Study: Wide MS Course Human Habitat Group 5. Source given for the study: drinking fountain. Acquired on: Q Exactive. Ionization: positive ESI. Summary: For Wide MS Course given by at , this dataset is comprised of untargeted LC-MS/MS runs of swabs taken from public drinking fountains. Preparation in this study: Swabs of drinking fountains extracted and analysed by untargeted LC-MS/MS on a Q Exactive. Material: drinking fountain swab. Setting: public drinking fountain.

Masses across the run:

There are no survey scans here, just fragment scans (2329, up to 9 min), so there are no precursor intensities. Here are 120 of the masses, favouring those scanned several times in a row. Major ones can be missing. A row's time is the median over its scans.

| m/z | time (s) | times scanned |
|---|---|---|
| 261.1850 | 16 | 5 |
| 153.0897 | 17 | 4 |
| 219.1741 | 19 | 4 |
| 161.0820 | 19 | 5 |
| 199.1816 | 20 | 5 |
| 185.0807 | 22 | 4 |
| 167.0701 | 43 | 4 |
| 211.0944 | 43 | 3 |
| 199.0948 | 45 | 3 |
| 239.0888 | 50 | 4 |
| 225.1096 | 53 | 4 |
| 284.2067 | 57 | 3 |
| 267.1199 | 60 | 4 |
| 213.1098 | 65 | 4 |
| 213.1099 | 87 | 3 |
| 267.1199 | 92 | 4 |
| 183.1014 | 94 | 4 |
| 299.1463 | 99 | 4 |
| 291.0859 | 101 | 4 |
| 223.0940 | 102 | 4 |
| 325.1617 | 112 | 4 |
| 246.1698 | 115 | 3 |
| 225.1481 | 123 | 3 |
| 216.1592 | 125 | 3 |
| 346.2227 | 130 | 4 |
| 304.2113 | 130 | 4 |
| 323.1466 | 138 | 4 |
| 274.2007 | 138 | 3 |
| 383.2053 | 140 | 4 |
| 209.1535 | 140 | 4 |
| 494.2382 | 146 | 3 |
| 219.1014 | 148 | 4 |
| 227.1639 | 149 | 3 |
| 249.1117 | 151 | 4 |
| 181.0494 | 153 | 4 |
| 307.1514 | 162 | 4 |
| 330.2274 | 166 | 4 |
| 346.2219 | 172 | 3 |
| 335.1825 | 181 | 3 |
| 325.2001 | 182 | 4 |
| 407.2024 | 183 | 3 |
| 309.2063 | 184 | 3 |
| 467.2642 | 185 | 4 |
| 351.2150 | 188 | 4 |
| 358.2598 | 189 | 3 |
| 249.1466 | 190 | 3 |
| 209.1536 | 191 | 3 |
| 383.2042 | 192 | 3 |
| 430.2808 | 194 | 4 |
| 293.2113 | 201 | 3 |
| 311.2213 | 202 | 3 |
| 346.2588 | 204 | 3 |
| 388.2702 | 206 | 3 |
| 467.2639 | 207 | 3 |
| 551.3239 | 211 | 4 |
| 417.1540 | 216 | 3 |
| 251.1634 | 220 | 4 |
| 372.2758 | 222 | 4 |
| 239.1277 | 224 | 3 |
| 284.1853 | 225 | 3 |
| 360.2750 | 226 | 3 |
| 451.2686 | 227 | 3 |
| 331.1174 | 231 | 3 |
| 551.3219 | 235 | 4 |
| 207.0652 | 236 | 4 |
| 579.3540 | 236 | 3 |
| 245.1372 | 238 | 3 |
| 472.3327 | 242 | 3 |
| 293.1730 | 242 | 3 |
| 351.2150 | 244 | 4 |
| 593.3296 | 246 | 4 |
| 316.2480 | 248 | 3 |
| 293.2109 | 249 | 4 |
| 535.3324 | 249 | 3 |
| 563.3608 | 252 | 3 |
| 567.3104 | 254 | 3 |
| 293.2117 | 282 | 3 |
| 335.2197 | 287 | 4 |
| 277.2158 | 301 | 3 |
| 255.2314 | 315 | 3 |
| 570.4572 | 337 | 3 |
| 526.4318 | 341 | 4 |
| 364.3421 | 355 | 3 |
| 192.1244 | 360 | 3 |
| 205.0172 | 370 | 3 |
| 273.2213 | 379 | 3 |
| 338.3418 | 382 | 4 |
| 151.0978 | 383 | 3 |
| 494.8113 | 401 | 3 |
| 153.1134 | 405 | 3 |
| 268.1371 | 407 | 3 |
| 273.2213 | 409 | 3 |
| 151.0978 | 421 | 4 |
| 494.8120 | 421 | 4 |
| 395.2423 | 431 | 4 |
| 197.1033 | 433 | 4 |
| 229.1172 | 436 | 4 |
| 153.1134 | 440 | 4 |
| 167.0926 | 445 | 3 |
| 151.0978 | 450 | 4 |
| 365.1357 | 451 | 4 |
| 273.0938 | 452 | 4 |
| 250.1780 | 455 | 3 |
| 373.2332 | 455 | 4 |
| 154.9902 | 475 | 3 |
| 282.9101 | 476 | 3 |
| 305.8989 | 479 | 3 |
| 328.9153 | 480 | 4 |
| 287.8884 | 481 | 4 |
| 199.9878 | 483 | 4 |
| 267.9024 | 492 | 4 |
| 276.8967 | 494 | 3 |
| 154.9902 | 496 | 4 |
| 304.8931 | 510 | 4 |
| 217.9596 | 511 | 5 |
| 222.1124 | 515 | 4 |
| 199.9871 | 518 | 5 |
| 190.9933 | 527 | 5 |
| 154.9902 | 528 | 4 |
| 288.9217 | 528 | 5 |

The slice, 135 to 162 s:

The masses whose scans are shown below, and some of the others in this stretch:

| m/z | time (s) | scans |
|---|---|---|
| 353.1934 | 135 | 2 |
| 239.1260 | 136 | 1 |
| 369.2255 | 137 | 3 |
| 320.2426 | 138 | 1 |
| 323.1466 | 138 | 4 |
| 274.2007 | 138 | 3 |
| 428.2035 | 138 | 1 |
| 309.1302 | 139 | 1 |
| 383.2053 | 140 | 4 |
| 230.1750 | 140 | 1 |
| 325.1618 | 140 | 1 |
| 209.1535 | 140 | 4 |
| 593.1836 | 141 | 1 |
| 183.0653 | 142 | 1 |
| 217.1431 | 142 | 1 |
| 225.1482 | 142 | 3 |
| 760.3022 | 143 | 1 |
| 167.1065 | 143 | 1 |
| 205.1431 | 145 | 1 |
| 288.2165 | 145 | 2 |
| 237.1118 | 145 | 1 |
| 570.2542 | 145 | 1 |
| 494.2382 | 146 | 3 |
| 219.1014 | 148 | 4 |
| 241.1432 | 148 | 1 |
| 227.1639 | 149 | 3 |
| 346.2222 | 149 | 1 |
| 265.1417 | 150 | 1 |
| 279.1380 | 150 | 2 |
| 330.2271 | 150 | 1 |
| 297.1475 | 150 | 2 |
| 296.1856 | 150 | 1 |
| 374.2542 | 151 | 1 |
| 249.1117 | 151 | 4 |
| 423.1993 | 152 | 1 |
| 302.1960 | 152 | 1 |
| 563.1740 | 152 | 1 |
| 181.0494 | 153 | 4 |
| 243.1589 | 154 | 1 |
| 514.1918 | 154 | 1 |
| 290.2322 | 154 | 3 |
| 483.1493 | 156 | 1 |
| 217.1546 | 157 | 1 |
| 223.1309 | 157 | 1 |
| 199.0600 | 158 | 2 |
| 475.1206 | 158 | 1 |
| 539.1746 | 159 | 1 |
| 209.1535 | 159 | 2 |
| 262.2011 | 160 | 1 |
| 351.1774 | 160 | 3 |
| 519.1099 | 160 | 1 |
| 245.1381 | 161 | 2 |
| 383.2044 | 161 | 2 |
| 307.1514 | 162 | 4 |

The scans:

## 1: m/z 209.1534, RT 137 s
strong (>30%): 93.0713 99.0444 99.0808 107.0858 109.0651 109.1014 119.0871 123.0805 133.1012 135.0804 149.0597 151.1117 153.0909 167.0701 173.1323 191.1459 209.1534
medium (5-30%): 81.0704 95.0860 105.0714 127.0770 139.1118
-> Mass differences fit 2 H2O to 173.1323, C4H8 to 153.0909. By mass alone: 151.1117 C10H15O+, 139.1118 C9H15O+, 135.0804 C9H11O+, 133.1012 C10H13+, 109.1014 C8H13+, 109.0651 C7H9O+, 107.0858 C8H11+, 99.0808 C6H11O+, 99.0444 C5H7O2+, 95.0860 C7H11+, 81.0704 C6H9+.

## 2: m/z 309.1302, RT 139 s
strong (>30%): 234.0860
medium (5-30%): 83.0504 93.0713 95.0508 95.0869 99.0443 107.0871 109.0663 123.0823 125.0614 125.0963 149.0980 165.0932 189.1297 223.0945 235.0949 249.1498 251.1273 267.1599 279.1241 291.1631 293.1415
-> By mass alone: 99.0443 C5H7O2+.

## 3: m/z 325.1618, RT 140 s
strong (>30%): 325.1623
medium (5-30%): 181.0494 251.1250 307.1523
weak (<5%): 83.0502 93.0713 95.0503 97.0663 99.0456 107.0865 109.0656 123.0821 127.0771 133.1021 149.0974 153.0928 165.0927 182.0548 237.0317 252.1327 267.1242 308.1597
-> Tentative composition C15H26NaO6+. The call may need more than this one scan.

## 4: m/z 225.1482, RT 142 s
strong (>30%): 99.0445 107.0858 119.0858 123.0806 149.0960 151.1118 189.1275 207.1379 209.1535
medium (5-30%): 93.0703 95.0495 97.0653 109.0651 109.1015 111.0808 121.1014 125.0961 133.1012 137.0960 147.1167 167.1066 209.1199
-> Composition C13H21O3+; not identified further. Estimated probability 1.00.
Peak assignments: 93.0703 C7H9+ | 95.0495 C6H7O+ | 97.0653 C6H9O+ | 99.0445 C5H7O2+ | 107.0858 C8H11+ | 109.0651 C7H9O+ | 109.1015 C8H13+ | 111.0808 C7H11O+ | 119.0858 C9H11+ | 121.1014 C9H13+ | 133.1012 C10H13+ | 137.0960 C9H13O+ | 147.1167 C11H15+ | 149.0960 C10H13O+ | 151.1118 C10H15O+ | 167.1066 C10H15O2+ | 189.1275 C13H17O+ | 207.1379 C13H19O2+

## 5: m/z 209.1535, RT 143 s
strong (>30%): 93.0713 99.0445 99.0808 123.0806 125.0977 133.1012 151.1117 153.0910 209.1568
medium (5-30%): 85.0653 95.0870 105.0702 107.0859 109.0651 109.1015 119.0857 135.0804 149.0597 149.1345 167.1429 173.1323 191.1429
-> Composition C13H21O2+; not identified further. Estimated probability 1.00.
Peak assignments: 85.0653 C5H9O+ | 99.0445 C5H7O2+ | 99.0808 C6H11O+ | 105.0702 C8H9+ | 107.0859 C8H11+ | 109.0651 C7H9O+ | 109.1015 C8H13+ | 119.0857 C9H11+ | 133.1012 C10H13+ | 135.0804 C9H11O+ | 151.1117 C10H15O+ | 153.0910 C9H13O2+ | 167.1429 C11H19O+ | 173.1323 C13H17+ | 191.1429 C13H19O+

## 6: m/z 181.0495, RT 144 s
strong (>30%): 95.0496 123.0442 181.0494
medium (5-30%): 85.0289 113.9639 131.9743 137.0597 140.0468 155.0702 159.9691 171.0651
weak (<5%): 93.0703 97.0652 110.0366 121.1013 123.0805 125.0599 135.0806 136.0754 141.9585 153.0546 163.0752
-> Composition C9H9O4+; not identified further. May be an in-source fragment. Estimated probability 1.00.
Peak assignments: 85.0289 C4H5O2+ | 93.0703 C7H9+ | 95.0496 C6H7O+ | 97.0652 C6H9O+ | 123.0442 C7H7O2+ | 125.0599 C7H9O2+ | 137.0597 C8H9O2+ | 140.0468 C7H8O3+• | 153.0546 C8H9O3+ | 181.0494 C9H9O4+ precursor

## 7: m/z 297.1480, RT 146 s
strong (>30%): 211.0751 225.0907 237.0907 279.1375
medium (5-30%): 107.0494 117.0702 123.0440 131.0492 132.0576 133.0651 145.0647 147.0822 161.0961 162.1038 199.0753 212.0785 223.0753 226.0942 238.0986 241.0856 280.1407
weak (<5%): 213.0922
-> Composition C19H21O3+; not identified further. Estimated probability 1.00.
Peak assignments: 107.0494 C7H7O+ | 117.0702 C9H9+ | 123.0440 C7H7O2+ | 131.0492 C9H7O+ | 132.0576 C9H8O+• | 133.0651 C9H9O+ | 145.0647 C10H9O+ | 161.0961 C11H13O+ | 199.0753 C13H11O2+ | 211.0751 C14H11O2+ | 213.0922 C14H13O2+ | 223.0753 C15H11O2+ | 225.0907 C15H13O2+ | 237.0907 C16H13O2+ | 241.0856 C15H13O3+ | 279.1375 C19H19O2+

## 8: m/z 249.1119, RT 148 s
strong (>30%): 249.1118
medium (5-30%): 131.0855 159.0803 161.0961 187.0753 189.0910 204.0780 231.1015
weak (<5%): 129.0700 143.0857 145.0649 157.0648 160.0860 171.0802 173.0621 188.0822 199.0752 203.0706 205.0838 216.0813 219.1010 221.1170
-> Composition C14H17O4+; not identified further. May be an in-source fragment. Estimated probability 1.00.
Peak assignments: 129.0700 C10H9+ | 131.0855 C10H11+ | 143.0857 C11H11+ | 145.0649 C10H9O+ | 157.0648 C11H9O+ | 159.0803 C11H11O+ | 161.0961 C11H13O+ | 171.0802 C12H11O+ | 187.0753 C12H11O2+ | 189.0910 C12H13O2+ | 199.0752 C13H11O2+ | 203.0706 C12H11O3+ | 204.0780 C12H12O3+• | 219.1010 C13H15O3+ | 221.1170 C13H17O3+ | 231.1015 C14H15O3+ | 249.1118 C14H17O4+ precursor

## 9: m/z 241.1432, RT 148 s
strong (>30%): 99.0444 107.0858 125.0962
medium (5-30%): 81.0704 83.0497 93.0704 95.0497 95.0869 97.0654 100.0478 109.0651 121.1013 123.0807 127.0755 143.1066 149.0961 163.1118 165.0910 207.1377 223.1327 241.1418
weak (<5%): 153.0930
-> Composition C13H21O4+; not identified further. Estimated probability 0.99.
Peak assignments: 81.0704 C6H9+ | 83.0497 C5H7O+ | 93.0704 C7H9+ | 95.0497 C6H7O+ | 97.0654 C6H9O+ | 99.0444 C5H7O2+ | 107.0858 C8H11+ | 109.0651 C7H9O+ | 121.1013 C9H13+ | 127.0755 C7H11O2+ | 143.1066 C8H15O2+ | 149.0961 C10H13O+ | 163.1118 C11H15O+ | 165.0910 C10H13O2+ | 223.1327 C13H19O3+ | 241.1418 C13H21O4+ precursor

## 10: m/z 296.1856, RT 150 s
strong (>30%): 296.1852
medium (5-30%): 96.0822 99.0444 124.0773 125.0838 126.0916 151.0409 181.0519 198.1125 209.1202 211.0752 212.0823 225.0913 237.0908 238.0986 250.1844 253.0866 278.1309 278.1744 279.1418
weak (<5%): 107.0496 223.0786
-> Tentative composition C16H26NO4+. The call may need more than this one scan.

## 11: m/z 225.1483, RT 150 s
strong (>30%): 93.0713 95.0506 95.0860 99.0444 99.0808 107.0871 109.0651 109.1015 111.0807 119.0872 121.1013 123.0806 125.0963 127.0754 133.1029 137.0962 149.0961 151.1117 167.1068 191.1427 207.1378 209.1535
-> Composition C13H21O3+; not identified further. Estimated probability 1.00.
Peak assignments: 95.0860 C7H11+ | 99.0444 C5H7O2+ | 99.0808 C6H11O+ | 109.0651 C7H9O+ | 109.1015 C8H13+ | 111.0807 C7H11O+ | 121.1013 C9H13+ | 127.0754 C7H11O2+ | 137.0962 C9H13O+ | 149.0961 C10H13O+ | 151.1117 C10H15O+ | 167.1068 C10H15O2+ | 207.1378 C13H19O2+

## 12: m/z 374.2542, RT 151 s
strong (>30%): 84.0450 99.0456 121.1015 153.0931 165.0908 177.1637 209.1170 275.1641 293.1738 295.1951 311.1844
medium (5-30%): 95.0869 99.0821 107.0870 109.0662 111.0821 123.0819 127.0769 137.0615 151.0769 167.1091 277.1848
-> Tentative composition C19H36NO6+.

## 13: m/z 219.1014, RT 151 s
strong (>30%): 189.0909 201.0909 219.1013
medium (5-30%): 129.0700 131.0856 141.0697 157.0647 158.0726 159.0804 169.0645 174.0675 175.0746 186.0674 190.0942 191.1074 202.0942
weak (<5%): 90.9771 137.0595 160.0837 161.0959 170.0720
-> Composition C13H15O3+; not identified further. Estimated probability 1.00.
Peak assignments: 129.0700 C10H9+ | 131.0856 C10H11+ | 141.0697 C11H9+ | 157.0647 C11H9O+ | 159.0804 C11H11O+ | 161.0959 C11H13O+ | 169.0645 C12H9O+ | 174.0675 C11H10O2+• | 186.0674 C12H10O2+• | 189.0909 C12H13O2+ | 191.1074 C12H15O2+ | 201.0909 C13H13O2+ | 219.1013 C13H15O3+ precursor

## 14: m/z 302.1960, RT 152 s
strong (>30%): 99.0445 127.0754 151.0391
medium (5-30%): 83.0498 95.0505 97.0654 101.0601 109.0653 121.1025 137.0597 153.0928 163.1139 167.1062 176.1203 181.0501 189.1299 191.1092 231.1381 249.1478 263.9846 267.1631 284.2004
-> Ion C15H28NO5+, likely [M+NH4]+ of C15H24O5; structure open. Estimated probability 0.75.
Peak assignments: 83.0498 C5H7O+ | 97.0654 C6H9O+ | 99.0445 C5H7O2+ | 101.0601 C5H9O2+ | 109.0653 C7H9O+ | 127.0754 C7H11O2+ | 137.0597 C8H9O2+ | 151.0391 C8H7O3+ | 167.1062 C10H15O2+ | 176.1203 C12H16O+• | 231.1381 C15H19O2+ | 249.1478 C15H21O3+

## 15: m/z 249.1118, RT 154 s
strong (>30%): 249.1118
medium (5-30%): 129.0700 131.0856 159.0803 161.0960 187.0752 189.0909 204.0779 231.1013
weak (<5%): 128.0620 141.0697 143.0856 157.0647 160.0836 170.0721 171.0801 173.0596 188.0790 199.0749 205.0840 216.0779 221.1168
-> Composition C14H17O4+; not identified further. Estimated probability 1.00.
Peak assignments: 128.0620 C10H8+• | 129.0700 C10H9+ | 131.0856 C10H11+ | 141.0697 C11H9+ | 143.0856 C11H11+ | 157.0647 C11H9O+ | 159.0803 C11H11O+ | 161.0960 C11H13O+ | 170.0721 C12H10O+• | 171.0801 C12H11O+ | 173.0596 C11H9O2+ | 187.0752 C12H11O2+ | 189.0909 C12H13O2+ | 199.0749 C13H11O2+ | 204.0779 C12H12O3+• | 216.0779 C13H12O3+• | 221.1168 C13H17O3+ | 231.1013 C14H15O3+ | 249.1118 C14H17O4+ precursor

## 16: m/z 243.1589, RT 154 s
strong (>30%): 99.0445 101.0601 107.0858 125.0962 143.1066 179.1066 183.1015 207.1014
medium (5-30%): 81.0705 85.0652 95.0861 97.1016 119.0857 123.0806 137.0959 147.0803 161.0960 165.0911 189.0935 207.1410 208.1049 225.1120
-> Ion C13H23O4+, likely [M+H]+ of C13H22O4; structure open. Estimated probability 0.90.
Peak assignments: 81.0705 C6H9+ | 85.0652 C5H9O+ | 95.0861 C7H11+ | 97.1016 C7H13+ | 99.0445 C5H7O2+ | 101.0601 C5H9O2+ | 107.0858 C8H11+ | 119.0857 C9H11+ | 137.0959 C9H13O+ | 143.1066 C8H15O2+ | 147.0803 C10H11O+ | 161.0960 C11H13O+ | 165.0911 C10H13O2+ | 179.1066 C11H15O2+ | 183.1015 C10H15O3+

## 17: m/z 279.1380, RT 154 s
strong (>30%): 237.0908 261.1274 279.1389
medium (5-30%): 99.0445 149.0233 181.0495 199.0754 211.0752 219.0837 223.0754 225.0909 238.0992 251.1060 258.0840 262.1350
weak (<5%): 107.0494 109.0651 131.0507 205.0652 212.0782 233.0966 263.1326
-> Composition C19H19O2+; not identified further. Estimated probability 1.00.
Peak assignments: 99.0445 C5H7O2+ | 107.0494 C7H7O+ | 109.0651 C7H9O+ | 199.0754 C13H11O2+ | 205.0652 C15H9O+ | 211.0752 C14H11O2+ | 223.0754 C15H11O2+ | 225.0909 C15H13O2+ | 233.0966 C17H13O+ | 237.0908 C16H13O2+ | 238.0992 C16H14O2+• | 251.1060 C17H15O2+ | 261.1274 C19H17O+ | 262.1350 C19H18O+• | 279.1389 C19H19O2+ precursor

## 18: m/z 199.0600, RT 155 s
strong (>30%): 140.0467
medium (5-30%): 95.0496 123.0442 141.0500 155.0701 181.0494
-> [M+H]+ of Syringic acid (C9H10O5); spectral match. COc1cc(C(=O)O)cc(OC)c1O.
Peak assignments: 95.0496 C6H7O+ | 123.0442 C7H7O2+ | 140.0467 C7H8O3+• | 155.0701 C8H11O3+ | 181.0494 C9H9O4+

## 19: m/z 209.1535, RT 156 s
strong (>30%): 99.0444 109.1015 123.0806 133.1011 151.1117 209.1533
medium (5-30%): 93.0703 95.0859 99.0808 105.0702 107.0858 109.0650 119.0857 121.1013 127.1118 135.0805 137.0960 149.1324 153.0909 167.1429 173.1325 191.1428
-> Composition C13H21O2+; not identified further. Estimated probability 1.00.
Peak assignments: 93.0703 C7H9+ | 95.0859 C7H11+ | 99.0444 C5H7O2+ | 99.0808 C6H11O+ | 105.0702 C8H9+ | 107.0858 C8H11+ | 109.0650 C7H9O+ | 109.1015 C8H13+ | 119.0857 C9H11+ | 121.1013 C9H13+ | 127.1118 C8H15O+ | 133.1011 C10H13+ | 135.0805 C9H11O+ | 137.0960 C9H13O+ | 149.1324 C11H17+ | 151.1117 C10H15O+ | 153.0909 C9H13O2+ | 167.1429 C11H19O+ | 173.1325 C13H17+ | 191.1428 C13H19O+ | 209.1533 C13H21O2+ precursor

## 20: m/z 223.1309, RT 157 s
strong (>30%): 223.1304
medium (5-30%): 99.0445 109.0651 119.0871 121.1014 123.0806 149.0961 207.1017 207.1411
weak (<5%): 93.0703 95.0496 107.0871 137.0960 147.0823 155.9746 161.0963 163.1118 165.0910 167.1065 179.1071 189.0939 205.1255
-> Tentative composition C11H20NaO3+. May be an in-source fragment.

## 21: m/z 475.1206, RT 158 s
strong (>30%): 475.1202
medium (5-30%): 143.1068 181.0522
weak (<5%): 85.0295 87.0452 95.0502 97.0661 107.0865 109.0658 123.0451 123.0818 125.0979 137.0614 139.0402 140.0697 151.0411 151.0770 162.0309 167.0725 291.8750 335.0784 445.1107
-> Mass differences fit CH2O to 445.1107. By mass alone: 143.1068 C8H15O2+.

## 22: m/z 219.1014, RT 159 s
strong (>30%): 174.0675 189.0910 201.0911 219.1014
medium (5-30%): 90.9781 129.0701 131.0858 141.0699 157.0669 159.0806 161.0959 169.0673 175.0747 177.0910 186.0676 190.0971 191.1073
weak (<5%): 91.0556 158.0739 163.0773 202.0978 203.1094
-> Composition C13H15O3+; not identified further. May be an in-source fragment. Estimated probability 1.00.
Peak assignments: 129.0701 C10H9+ | 131.0858 C10H11+ | 141.0699 C11H9+ | 159.0806 C11H11O+ | 161.0959 C11H13O+ | 174.0675 C11H10O2+• | 175.0747 C11H11O2+ | 177.0910 C11H13O2+ | 189.0910 C12H13O2+ | 191.1073 C12H15O2+ | 201.0911 C13H13O2+ | 219.1014 C13H15O3+ precursor

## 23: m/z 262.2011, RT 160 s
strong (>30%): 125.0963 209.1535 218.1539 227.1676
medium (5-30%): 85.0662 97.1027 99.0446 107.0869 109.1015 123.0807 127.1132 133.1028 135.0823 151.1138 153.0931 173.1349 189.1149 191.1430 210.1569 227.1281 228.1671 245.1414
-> Composition C13H28NO4+; not identified further. A better scan would help confirm this.

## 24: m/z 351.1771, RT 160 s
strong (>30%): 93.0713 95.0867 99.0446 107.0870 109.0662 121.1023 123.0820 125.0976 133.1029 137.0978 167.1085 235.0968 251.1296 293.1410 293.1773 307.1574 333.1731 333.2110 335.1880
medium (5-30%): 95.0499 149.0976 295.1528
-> By mass alone: 99.0446 C5H7O2+, 95.0499 C6H7O+.

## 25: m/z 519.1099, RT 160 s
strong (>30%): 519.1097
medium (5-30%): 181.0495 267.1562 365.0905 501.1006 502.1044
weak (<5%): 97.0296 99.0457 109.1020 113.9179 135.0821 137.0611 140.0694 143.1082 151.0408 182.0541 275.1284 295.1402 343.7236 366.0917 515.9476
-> Ion C22H24NaO13+, likely [M+Na]+ of C22H24O13; structure open. A better scan would help confirm this. Estimated probability 0.81.
Peak assignments: 181.0495 C9H9O4+ | 275.1284 C16H19O4+ | 501.1006 C22H22NaO12+ | 519.1097 C22H24NaO13+ precursor

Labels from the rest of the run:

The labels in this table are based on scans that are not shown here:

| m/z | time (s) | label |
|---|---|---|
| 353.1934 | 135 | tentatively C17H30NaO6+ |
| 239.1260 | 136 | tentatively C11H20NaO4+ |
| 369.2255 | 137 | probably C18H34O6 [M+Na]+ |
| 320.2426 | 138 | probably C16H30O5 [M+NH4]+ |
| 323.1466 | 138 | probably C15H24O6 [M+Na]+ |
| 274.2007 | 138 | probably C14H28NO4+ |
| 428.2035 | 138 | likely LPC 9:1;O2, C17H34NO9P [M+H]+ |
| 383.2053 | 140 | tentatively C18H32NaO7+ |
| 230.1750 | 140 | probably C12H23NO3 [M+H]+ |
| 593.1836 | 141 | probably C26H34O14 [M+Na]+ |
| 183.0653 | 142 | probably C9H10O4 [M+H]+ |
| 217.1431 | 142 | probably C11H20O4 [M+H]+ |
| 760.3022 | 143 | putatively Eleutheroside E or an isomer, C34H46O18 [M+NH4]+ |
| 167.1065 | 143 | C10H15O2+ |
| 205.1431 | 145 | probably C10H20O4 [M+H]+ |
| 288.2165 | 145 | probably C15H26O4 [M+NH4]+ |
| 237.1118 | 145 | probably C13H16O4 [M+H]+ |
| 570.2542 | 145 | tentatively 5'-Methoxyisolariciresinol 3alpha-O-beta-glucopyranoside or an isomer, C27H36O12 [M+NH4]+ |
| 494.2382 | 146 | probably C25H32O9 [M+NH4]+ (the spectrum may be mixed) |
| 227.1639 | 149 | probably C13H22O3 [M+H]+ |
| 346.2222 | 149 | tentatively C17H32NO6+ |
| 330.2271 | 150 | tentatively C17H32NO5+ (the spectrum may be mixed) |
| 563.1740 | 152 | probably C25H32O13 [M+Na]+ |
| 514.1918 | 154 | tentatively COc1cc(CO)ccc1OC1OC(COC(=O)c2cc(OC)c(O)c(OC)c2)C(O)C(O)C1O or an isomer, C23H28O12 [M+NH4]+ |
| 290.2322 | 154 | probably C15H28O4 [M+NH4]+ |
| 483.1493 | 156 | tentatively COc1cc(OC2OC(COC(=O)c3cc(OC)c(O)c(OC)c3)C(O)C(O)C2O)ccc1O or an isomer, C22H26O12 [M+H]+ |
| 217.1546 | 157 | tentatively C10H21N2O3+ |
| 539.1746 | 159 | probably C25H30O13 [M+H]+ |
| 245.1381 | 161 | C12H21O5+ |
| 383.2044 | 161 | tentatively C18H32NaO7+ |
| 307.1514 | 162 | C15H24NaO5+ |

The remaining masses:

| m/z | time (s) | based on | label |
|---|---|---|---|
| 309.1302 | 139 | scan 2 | unlabelled |
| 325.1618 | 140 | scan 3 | tentatively C15H26NaO6+ |
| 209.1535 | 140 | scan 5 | C13H21O2+ |
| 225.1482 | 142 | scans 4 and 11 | C13H21O3+ |
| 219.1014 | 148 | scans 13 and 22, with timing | probably [M+H-H2O]+ of the molecule that gives 237.1118 (C13H16O4) |
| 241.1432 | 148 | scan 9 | C13H21O4+ |
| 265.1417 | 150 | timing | probably [M+Na]+ of the molecule that gives 243.1589 (C13H22O4) |
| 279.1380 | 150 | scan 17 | C19H19O2+ |
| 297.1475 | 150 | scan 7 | C19H21O3+ |
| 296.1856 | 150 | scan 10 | tentatively C16H26NO4+ |
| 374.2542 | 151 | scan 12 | tentatively C19H36NO6+ |
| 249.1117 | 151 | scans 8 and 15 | C14H17O4+ |
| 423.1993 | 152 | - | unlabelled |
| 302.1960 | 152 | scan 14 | probably C15H24O5 [M+NH4]+ |
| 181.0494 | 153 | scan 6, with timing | probably [M+H-H2O]+ of the molecule that gives 199.0600 (putatively Syringic acid) |
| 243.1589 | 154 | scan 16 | probably C13H22O4 [M+H]+ |
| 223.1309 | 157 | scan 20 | tentatively C11H20NaO3+ |
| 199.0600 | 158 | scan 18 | putatively Syringic acid, C9H10O5 [M+H]+ |
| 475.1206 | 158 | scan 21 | unlabelled |
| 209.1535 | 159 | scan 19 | C13H21O2+ |
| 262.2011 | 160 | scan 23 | probably C13H28NO4+ |
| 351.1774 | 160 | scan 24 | unlabelled |
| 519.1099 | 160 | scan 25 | probably C22H24O13 [M+Na]+ |

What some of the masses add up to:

- At 145 s, 2 masses probably come from one molecule, C13H16O4: 237.1118 [M+H]+ and 219.1014 [M+H-H2O]+.
- At 154 s, 2 masses probably come from one molecule, C13H22O4: 243.1589 [M+H]+ and 265.1417 [M+Na]+.
- At 158 s, 2 masses probably come from one molecule, putatively Syringic acid (C9H10O5): 199.0600 [M+H]+ and 181.0494 [M+H-H2O]+.